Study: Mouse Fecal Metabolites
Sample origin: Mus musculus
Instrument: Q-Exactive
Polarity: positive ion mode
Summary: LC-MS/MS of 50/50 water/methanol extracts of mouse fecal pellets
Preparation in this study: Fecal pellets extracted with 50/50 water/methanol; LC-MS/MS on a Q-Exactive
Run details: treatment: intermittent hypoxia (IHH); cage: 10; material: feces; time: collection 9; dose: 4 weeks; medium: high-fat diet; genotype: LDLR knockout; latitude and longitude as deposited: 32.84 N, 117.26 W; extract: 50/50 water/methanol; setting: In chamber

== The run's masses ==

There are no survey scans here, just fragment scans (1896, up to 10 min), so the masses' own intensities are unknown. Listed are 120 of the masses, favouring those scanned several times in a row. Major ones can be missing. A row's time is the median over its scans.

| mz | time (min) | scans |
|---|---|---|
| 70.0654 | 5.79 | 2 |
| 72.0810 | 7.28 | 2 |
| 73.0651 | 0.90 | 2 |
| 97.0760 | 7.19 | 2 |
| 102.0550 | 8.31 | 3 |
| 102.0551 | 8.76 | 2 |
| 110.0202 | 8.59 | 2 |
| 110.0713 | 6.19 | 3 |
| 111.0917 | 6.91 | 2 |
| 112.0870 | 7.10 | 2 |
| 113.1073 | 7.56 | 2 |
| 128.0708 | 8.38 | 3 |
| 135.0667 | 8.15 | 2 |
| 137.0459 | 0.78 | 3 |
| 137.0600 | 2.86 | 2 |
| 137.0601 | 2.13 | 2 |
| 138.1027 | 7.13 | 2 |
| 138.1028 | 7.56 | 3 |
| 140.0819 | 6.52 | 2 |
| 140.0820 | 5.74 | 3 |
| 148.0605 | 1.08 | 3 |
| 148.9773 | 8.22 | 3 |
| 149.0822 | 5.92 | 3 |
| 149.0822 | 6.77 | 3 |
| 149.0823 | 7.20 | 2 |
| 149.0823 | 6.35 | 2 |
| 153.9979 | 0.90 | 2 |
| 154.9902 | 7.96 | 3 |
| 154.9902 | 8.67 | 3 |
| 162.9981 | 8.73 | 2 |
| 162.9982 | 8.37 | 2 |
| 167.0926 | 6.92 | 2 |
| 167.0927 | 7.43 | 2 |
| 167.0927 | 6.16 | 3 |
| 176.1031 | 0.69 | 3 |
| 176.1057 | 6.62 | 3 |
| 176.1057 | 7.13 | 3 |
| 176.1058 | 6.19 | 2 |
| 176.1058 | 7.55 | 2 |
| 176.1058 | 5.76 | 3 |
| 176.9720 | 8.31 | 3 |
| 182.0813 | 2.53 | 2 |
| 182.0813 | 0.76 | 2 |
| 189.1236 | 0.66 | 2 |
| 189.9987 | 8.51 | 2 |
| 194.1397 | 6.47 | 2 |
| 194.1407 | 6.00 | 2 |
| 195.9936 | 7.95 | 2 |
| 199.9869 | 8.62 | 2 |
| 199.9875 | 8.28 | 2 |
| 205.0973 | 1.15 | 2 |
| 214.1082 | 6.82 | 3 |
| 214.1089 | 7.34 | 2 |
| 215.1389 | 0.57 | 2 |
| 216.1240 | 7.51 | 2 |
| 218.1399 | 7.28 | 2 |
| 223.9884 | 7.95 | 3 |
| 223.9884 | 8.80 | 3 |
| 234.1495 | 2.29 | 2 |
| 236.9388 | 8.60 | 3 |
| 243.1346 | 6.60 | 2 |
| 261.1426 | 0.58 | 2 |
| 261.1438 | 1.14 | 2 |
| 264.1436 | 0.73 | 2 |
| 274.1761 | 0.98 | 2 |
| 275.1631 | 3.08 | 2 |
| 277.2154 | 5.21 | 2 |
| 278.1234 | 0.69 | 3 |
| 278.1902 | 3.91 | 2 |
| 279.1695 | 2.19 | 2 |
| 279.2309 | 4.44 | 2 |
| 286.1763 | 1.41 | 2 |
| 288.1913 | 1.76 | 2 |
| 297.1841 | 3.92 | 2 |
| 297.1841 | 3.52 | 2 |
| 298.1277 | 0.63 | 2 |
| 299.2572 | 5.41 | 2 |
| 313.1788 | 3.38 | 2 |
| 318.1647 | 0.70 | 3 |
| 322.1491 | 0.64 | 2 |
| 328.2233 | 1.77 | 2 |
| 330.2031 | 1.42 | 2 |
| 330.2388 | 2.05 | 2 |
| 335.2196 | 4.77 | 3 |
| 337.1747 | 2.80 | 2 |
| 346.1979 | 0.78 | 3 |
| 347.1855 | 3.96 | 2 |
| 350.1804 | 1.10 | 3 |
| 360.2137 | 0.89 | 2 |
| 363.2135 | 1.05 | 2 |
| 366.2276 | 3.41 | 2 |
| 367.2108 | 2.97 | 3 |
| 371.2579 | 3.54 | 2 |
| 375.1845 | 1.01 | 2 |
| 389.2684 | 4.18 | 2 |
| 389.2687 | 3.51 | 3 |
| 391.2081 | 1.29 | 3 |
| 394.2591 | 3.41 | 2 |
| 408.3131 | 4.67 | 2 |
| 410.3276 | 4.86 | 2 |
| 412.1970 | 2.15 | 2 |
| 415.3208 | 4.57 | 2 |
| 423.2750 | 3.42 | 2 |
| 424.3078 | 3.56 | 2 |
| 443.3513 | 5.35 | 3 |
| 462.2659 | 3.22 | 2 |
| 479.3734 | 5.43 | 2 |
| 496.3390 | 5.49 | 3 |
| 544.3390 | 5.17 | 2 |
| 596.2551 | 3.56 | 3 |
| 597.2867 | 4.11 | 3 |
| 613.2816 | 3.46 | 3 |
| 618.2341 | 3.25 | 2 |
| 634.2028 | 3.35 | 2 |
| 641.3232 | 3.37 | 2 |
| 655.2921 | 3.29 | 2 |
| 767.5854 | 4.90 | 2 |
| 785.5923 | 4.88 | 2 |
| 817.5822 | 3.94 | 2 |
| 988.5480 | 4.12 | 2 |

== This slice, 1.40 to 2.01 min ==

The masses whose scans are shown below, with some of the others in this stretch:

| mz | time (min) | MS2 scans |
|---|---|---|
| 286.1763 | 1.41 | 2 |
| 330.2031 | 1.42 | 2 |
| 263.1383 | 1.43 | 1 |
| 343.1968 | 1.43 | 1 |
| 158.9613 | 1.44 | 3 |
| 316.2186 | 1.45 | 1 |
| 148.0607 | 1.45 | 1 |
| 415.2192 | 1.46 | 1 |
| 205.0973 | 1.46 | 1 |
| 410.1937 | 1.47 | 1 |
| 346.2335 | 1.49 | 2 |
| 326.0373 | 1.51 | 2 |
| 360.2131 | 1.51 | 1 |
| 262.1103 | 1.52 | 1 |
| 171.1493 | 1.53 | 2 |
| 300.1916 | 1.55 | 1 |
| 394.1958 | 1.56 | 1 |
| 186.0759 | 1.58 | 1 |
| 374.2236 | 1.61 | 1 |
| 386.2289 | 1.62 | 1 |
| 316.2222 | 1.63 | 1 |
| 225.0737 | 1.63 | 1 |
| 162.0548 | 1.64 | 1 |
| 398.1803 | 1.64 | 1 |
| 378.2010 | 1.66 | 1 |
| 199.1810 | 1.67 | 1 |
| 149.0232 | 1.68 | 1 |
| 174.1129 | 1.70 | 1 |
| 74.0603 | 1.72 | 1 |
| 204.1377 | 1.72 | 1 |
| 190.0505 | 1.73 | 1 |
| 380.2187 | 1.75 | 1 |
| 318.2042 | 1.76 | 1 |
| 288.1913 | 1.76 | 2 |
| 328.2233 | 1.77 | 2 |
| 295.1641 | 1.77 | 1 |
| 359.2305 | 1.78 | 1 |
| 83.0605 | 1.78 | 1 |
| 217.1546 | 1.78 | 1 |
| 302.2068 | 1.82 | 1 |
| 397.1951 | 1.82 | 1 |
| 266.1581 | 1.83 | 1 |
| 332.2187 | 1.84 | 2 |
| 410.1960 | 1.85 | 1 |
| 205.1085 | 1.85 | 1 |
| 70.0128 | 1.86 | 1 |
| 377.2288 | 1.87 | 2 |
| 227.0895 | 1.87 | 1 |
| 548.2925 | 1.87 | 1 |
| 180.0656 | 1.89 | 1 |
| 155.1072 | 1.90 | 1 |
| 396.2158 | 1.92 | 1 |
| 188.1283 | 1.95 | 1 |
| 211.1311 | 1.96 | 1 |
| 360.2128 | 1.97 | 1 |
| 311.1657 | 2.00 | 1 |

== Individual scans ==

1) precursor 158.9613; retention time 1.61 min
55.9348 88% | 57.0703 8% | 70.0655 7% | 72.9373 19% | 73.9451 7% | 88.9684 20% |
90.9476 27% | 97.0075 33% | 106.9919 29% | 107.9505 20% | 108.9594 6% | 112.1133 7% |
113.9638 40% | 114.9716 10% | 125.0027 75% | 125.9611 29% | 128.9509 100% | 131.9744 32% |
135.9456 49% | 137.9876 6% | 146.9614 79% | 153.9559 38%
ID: Reads as salt cluster ion.

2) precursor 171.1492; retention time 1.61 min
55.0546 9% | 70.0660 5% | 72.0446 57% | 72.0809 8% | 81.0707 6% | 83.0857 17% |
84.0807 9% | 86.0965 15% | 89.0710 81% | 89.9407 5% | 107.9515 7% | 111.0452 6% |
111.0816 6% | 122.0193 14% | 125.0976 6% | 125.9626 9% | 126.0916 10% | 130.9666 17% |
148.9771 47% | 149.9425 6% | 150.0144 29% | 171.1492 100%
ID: Assigned ions: 126.0916 C7H12NO+, 89.0710 C3H9N2O+, 86.0965 C5H12N+, 84.0807 C5H10N+, 83.0857 C6H11+, 72.0446 C3H6NO+. Tentatively 3-Cyclohexyl-1,1-dimethylurea, CN(C)C(=O)NC1CCCCC1 (C9H18N2O, [M+H]+).
Chance of each structure for C9H18N2O [M+H]+:
3-Cyclohexyl-1,1-dimethylurea, CN(C)C(=O)NC1CCCCC1: 0.60
not listed: 0.40

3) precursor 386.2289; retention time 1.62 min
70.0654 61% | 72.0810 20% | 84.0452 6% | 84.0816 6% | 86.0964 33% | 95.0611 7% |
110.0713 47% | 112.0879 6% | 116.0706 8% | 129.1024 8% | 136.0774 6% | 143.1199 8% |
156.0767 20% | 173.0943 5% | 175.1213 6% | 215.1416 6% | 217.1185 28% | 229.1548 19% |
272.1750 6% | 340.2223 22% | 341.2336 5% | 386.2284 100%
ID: Assigned product ions: 340.2223 C17H30N3O4+, 217.1185 C9H17N2O4+, 110.0713 C5H8N3+, 86.0964 C5H12N+, 72.0810 C4H10N+, 70.0654 C4H8N+. C18H32N3O6+; most likely C18H31N3O6 as [M+H]+. No structure assigned.

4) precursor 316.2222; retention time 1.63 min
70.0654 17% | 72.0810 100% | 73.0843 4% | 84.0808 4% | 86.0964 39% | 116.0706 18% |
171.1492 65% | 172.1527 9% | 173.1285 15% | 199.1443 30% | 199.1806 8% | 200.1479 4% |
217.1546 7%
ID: Fragments: 171.1492 C9H19N2O+, 72.0810 C4H10N+. [M+H]+ of C15H29N3O4; probably CC(C)C(N)C(=O)NC(C(=O)NC(C(=O)O)C(C)C)C(C)C or a near isomer.

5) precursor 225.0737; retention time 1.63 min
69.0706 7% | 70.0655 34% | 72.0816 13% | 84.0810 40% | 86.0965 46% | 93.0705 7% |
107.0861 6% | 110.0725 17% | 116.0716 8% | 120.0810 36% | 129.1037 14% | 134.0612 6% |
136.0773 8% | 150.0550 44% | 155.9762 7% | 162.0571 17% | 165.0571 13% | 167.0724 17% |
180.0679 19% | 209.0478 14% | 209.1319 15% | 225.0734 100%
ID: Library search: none. Formula: undetermined. Low-mass fragments fit 120.0810 C8H10N+, 93.0705 C7H9+, 72.0816 C4H10N+, 70.0655 C4H8N+, 69.0706 C5H9+. Often a marker: 120.0810 (phenylalanine immonium), 70.0655 (proline immonium); isomers are possible.

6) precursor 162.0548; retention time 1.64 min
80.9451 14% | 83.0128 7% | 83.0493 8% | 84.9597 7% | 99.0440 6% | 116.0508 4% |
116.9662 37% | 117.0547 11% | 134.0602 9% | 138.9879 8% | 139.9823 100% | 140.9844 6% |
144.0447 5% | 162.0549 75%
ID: Composition C9H8NO2+; not identified further. A better scan would help confirm this. Much of the strong signal is not assigned to this ion.

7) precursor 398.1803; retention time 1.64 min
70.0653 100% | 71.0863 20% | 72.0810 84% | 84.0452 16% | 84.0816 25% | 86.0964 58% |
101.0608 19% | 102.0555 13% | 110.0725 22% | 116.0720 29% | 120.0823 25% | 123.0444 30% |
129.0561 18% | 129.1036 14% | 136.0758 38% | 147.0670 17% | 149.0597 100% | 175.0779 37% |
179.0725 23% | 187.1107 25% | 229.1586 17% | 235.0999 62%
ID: Best ion formula, uncertain: C19H28NO8+. This spectrum alone may not be enough to confirm it.

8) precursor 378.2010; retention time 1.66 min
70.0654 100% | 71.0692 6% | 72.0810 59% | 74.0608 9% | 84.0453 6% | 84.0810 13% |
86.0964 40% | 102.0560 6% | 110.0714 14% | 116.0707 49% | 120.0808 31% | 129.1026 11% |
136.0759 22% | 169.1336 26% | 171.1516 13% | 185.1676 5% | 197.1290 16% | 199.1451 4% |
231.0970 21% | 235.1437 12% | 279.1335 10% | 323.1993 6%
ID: C19H28N3O5+; most likely C19H27N3O5 as [M+H]+. No structure assigned. A better scan would help confirm this.
Chance of each structure for C19H27N3O5 [M+H]+:
Val-Tyr-Pro, CC(C)C(N)C(=O)NC(Cc1ccc(O)cc1)C(=O)N1CCCC1C(=O)O: 0.22
Tyr-Val-Pro, CC(C)C(NC(=O)C(N)Cc1ccc(O)cc1)C(=O)N1CCCC1C(=O)O: 0.16
not listed: 0.62

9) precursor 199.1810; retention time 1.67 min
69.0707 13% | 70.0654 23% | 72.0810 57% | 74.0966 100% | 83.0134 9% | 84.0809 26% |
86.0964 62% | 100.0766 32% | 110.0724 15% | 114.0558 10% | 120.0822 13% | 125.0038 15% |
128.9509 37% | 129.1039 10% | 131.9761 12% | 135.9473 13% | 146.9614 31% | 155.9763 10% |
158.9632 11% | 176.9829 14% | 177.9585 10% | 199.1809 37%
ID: Peaks explained: 86.0964 C5H12N+, 74.0966 C4H12N+, 72.0810 C4H10N+. C11H23N2O+; most likely C11H22N2O as [M+H]+. No structure assigned.

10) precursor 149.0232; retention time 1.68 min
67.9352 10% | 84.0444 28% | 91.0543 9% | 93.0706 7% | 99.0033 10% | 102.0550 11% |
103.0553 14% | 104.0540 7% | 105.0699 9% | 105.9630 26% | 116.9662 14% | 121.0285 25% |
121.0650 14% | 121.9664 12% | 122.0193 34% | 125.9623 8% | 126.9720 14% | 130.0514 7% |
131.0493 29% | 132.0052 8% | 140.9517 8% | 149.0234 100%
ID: Best ion formula, uncertain: C8H5O3+. A better scan would help confirm this. Much of the strong signal is not assigned to this ion.

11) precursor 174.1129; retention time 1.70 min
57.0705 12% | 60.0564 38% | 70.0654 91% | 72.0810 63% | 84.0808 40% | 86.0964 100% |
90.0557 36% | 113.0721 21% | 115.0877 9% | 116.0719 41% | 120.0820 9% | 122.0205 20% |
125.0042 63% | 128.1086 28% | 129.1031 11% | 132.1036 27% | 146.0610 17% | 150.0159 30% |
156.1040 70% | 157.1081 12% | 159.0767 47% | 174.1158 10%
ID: Fragments: 90.0557 C3H8NO2+, 86.0964 C5H12N+, 84.0808 C5H10N+, 72.0810 C4H10N+, 70.0654 C4H8N+, 57.0705 C4H9+. C8H16NO3+; most likely C8H15NO3 as [M+H]+. No structure assigned.

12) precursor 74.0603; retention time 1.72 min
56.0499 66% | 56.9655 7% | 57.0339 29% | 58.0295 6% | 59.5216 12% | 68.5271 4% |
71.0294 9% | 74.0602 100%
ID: Peaks explained: 58.0295 C2H4NO+, 57.0339 C3H5O+, 56.0499 C3H6N+. C3H8NO+; most likely C3H7NO as [M+H]+. No structure assigned.
Chance of each structure for C3H7NO [M+H]+:
Aminoacetone, CC(=O)CN: 0.27
Propanamide, CCC(N)=O: 0.04
3-Aminopropanal, NCCC=O: 0.03
not listed: 0.66

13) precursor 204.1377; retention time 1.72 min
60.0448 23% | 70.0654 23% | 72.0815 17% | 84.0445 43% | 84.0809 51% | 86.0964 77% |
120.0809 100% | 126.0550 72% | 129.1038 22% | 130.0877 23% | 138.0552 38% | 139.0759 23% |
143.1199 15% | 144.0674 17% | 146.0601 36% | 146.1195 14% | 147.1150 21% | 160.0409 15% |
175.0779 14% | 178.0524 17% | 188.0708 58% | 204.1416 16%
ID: Best ion formula, uncertain: C13H18NO+. This spectrum alone may not be enough to confirm it.

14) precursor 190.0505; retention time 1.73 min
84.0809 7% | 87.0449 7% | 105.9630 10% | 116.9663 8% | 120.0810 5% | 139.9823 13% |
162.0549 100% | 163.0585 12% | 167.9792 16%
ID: [M+H]+ of C10H7NO3, probably Kynurenic acid, O=C(O)c1cc(=O)c2ccccc2[nH]1.
Chance of each structure for C10H7NO3 [M+H]+:
Kynurenic acid, O=C(O)c1cc(=O)c2ccccc2[nH]1: 0.75
not listed: 0.25

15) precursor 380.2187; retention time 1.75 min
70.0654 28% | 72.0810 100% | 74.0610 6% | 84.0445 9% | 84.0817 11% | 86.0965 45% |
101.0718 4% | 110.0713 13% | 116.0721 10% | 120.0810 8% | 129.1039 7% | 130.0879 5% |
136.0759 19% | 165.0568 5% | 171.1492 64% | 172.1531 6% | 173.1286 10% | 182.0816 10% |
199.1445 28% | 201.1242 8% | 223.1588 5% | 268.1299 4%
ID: Assigned product ions: 171.1492 C9H19N2O+, 86.0965 C5H12N+, 72.0810 C4H10N+, 70.0654 C4H8N+. Tentatively Val-Val-Tyr, CC(C)C(N)C(=O)NC(C(=O)NC(Cc1ccc(O)cc1)C(=O)O)C(C)C or a related isomer (C19H29N3O5, [M+H]+). Likely class: Polypeptides.

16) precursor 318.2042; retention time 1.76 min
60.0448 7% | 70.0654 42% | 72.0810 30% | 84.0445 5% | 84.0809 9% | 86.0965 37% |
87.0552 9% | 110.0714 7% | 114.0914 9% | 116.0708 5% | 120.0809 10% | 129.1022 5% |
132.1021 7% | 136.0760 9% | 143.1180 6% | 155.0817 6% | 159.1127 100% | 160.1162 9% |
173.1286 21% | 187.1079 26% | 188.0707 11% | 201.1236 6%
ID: C14H28N3O5+; most likely C14H27N3O5 as [M+H]+. No structure assigned. Likely class: Carboxylic acids and derivatives.
Chance of each structure for C14H27N3O5 [M+H]+:
Ser-Val-Ile, CCC(C)C(NC(=O)C(NC(=O)C(N)CO)C(C)C)C(=O)O: 0.20
Ser-Val-Leu, CC(C)CC(NC(=O)C(NC(=O)C(N)CO)C(C)C)C(=O)O: 0.15
Ser-Leu-Val, CC(C)CC(NC(=O)C(N)CO)C(=O)NC(C(=O)O)C(C)C: 0.07
not listed: 0.58

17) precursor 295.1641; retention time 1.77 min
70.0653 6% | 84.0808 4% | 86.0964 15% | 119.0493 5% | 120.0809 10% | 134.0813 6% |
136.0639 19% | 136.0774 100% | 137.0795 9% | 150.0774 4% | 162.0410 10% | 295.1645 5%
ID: Fragment formulas: 120.0809 C8H10N+, 86.0964 C5H12N+. Composition C15H23N2O4+; not identified further. Much of the strong signal is not assigned to this ion.

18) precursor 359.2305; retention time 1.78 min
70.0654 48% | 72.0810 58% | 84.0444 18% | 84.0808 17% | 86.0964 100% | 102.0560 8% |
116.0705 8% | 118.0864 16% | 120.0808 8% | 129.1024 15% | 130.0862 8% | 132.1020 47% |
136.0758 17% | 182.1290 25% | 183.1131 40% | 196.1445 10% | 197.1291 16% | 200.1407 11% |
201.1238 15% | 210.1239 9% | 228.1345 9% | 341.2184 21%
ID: Tentatively Gln-Val-Leu, CC(C)CC(NC(=O)C(NC(=O)C(N)CCC(N)=O)C(C)C)C(=O)O or a related isomer (C16H30N4O5, [M+H]+).
Chance of each structure for C16H30N4O5 [M+H]+:
Gln-Val-Leu, CC(C)CC(NC(=O)C(NC(=O)C(N)CCC(N)=O)C(C)C)C(=O)O: 0.17
Gln-Val-Ile, CCC(C)C(NC(=O)C(NC(=O)C(N)CCC(N)=O)C(C)C)C(=O)O: 0.10
Gln-Leu-Val, CC(C)CC(NC(=O)C(N)CCC(N)=O)C(=O)NC(C(=O)O)C(C)C: 0.05
not listed: 0.68

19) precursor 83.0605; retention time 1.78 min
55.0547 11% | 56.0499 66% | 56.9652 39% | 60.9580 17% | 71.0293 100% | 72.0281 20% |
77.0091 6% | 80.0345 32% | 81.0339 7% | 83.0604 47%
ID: Best ion formula, uncertain: C4H7N2+. This spectrum alone may not be enough to confirm it. Much of the strong signal is not assigned to this ion.

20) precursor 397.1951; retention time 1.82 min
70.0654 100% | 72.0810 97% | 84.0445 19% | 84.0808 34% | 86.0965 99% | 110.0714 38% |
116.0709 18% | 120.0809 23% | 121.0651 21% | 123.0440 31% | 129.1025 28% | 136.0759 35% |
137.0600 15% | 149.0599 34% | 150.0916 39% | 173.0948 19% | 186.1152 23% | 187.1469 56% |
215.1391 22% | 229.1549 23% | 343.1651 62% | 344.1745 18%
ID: Fragment formulas: 86.0965 C5H12N+, 70.0654 C4H8N+. C19H29N2O7+; most likely C19H28N2O7 as [M+H]+. No structure assigned.

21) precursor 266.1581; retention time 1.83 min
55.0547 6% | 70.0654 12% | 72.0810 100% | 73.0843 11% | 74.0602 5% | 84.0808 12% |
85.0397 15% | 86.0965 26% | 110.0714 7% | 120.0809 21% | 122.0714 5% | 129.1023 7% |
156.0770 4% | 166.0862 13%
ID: C14H21N2O3+; most likely C14H20N2O3 as [M+H]+. No structure assigned. The selected precursor is its M+1 isotope peak.

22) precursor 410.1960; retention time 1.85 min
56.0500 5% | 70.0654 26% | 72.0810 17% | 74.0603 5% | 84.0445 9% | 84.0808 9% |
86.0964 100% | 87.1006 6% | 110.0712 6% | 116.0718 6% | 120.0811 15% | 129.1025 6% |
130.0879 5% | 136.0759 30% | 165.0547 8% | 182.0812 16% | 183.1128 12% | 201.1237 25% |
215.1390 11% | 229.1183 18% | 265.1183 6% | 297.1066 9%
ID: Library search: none. Formula: undetermined. Low-mass fragments fit 120.0811 C8H10N+, 86.0964 C5H12N+, 84.0808 C5H10N+, 72.0810 C4H10N+, 70.0654 C4H8N+. Often a marker: 86.0964 (leucine or isoleucine immonium), 70.0654 (proline immonium); isomers are possible.

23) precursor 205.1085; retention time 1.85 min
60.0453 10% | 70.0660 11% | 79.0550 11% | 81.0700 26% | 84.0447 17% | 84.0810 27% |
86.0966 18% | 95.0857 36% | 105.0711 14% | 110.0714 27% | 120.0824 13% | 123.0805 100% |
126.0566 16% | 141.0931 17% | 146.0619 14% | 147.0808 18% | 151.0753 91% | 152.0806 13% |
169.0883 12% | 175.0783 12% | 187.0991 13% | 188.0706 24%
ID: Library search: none. Formula: undetermined. Mass differences fit H2O to 187.0991, 2 H2O to 169.0883, CH2O2 + H2O to 141.0931. Low-mass fragments fit 95.0857 C7H11+, 86.0966 C5H12N+, 84.0810 C5H10N+, 84.0447 C4H6NO+, 81.0700 C6H9+. Often a marker: 86.0966 (leucine or isoleucine immonium), 84.0810 (lysine or pipecolate immonium), 84.0447 (glutamate or glutamine fragment); isomers are possible.

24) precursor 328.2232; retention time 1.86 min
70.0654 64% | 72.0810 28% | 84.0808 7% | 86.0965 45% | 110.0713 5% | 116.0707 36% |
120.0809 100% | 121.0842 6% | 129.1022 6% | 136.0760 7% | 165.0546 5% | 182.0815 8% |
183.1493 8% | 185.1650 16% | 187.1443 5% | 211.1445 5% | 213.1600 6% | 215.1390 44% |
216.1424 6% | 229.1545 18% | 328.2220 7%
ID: Fragments: 120.0809 C8H10N+, 86.0965 C5H12N+, 70.0654 C4H8N+. C16H30N3O4+; most likely C16H29N3O4 as [M+H]+. No structure assigned.
Chance of each structure for C16H29N3O4 [M+H]+:
Ile-Val-Pro, CCC(C)C(N)C(=O)NC(C(=O)N1CCCC1C(=O)O)C(C)C: 0.09
Ile-Pro-Val, CCC(C)C(N)C(=O)N1CCCC1C(=O)NC(C(=O)O)C(C)C: 0.07
Val-Ile-Pro, CCC(C)C(NC(=O)C(N)C(C)C)C(=O)N1CCCC1C(=O)O: 0.03
not listed: 0.81

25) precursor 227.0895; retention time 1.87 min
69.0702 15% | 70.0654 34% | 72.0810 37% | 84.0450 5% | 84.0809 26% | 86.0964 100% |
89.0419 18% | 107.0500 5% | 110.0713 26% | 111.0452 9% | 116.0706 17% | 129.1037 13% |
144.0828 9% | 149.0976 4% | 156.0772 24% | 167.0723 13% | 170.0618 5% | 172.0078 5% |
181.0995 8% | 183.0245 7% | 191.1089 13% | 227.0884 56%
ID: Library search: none. Formula: undetermined. Low-mass fragments fit 116.0706 C5H10NO2+, 84.0809 C5H10N+, 72.0810 C4H10N+, 70.0654 C4H8N+, 69.0702 C5H9+. Often a marker: 84.0809 (lysine or pipecolate immonium), 70.0654 (proline immonium); isomers are possible.

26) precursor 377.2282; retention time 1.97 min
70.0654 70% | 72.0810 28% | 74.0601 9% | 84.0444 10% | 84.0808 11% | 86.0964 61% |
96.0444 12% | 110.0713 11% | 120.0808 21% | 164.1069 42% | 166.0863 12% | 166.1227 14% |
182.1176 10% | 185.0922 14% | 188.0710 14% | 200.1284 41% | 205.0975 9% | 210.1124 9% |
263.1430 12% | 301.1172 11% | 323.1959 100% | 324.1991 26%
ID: Fragment formulas: 323.1959 C17H27N2O4+, 164.1069 C10H14NO+, 86.0964 C5H12N+, 70.0654 C4H8N+. C17H33N2O7+; most likely C17H32N2O7 as [M+H]+. No structure assigned.

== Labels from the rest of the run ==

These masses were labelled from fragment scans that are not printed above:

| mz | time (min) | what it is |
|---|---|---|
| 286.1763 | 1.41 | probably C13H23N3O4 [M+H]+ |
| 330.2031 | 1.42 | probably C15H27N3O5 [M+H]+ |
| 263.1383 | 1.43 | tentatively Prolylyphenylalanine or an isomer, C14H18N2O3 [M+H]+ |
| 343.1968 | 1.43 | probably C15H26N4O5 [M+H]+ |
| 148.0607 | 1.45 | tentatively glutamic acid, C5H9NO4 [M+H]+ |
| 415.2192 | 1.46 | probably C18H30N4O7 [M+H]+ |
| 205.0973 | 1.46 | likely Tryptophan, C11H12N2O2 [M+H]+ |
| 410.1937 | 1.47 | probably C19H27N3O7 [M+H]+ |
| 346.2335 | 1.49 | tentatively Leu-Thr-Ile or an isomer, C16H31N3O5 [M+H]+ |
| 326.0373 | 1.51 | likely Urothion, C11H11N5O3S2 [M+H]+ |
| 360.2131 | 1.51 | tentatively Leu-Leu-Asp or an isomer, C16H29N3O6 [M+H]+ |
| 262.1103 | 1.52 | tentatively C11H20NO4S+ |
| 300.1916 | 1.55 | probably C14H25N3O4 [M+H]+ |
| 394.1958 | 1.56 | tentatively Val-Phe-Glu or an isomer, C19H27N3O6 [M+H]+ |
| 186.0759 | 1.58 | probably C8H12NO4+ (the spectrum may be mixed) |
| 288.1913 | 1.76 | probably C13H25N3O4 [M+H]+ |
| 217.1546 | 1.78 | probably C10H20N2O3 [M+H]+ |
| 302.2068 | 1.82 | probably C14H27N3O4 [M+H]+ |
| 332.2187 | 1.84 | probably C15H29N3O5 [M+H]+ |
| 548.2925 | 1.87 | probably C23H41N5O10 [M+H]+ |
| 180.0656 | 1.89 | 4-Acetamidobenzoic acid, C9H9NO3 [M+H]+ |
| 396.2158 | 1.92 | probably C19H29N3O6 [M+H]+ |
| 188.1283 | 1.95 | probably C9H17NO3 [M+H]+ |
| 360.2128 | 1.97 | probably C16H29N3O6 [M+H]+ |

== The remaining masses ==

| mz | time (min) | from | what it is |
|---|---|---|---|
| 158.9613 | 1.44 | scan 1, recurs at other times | probably a salt cluster ion (perhaps background, or a peak's tail) |
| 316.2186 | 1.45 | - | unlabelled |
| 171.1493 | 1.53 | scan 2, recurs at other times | tentatively 3-Cyclohexyl-1,1-dimethylurea, C9H18N2O [M+H]+ (perhaps background, or a peak's tail) |
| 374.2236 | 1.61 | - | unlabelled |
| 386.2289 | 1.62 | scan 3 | probably C18H31N3O6 [M+H]+ |
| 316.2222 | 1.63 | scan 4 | likely CC(C)C(N)C(=O)NC(C(=O)NC(C(=O)O)C(C)C)C(C)C or an isomer, C15H29N3O4 [M+H]+ |
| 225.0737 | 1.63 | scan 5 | unlabelled |
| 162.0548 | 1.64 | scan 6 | probably C9H8NO2+ (the spectrum may be mixed) |
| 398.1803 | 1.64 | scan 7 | tentatively C19H28NO8+ |
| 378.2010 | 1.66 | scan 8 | probably C19H27N3O5 [M+H]+ |
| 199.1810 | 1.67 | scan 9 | probably C11H22N2O [M+H]+ |
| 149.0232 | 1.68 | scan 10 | tentatively C8H5O3+ (the spectrum may be mixed) |
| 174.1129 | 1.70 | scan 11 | probably C8H15NO3 [M+H]+ |
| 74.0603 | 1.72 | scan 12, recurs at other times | probably C3H7NO [M+H]+ (perhaps background, or a peak's tail) |
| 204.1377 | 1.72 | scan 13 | tentatively C13H18NO+ |
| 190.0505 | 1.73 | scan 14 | likely Kynurenic acid, C10H7NO3 [M+H]+ |
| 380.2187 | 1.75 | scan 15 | tentatively Val-Val-Tyr or an isomer, C19H29N3O5 [M+H]+ |
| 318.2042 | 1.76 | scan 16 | probably C14H27N3O5 [M+H]+ |
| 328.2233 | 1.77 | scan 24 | probably C16H29N3O4 [M+H]+ |
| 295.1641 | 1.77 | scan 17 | probably C15H23N2O4+ (the spectrum may be mixed) |
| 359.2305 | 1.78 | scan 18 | tentatively Gln-Val-Leu or an isomer, C16H30N4O5 [M+H]+ |
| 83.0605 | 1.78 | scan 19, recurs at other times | tentatively C4H7N2+ (the spectrum may be mixed) (perhaps background, or a peak's tail) |
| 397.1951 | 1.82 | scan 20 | probably C19H28N2O7 [M+H]+ |
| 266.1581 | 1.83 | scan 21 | perhaps an isotope peak of C14H21N2O3+ |
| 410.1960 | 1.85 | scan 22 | unlabelled |
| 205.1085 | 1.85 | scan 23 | unlabelled |
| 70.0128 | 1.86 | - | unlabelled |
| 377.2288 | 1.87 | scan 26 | probably C17H32N2O7 [M+H]+ |
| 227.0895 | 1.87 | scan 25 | unlabelled |
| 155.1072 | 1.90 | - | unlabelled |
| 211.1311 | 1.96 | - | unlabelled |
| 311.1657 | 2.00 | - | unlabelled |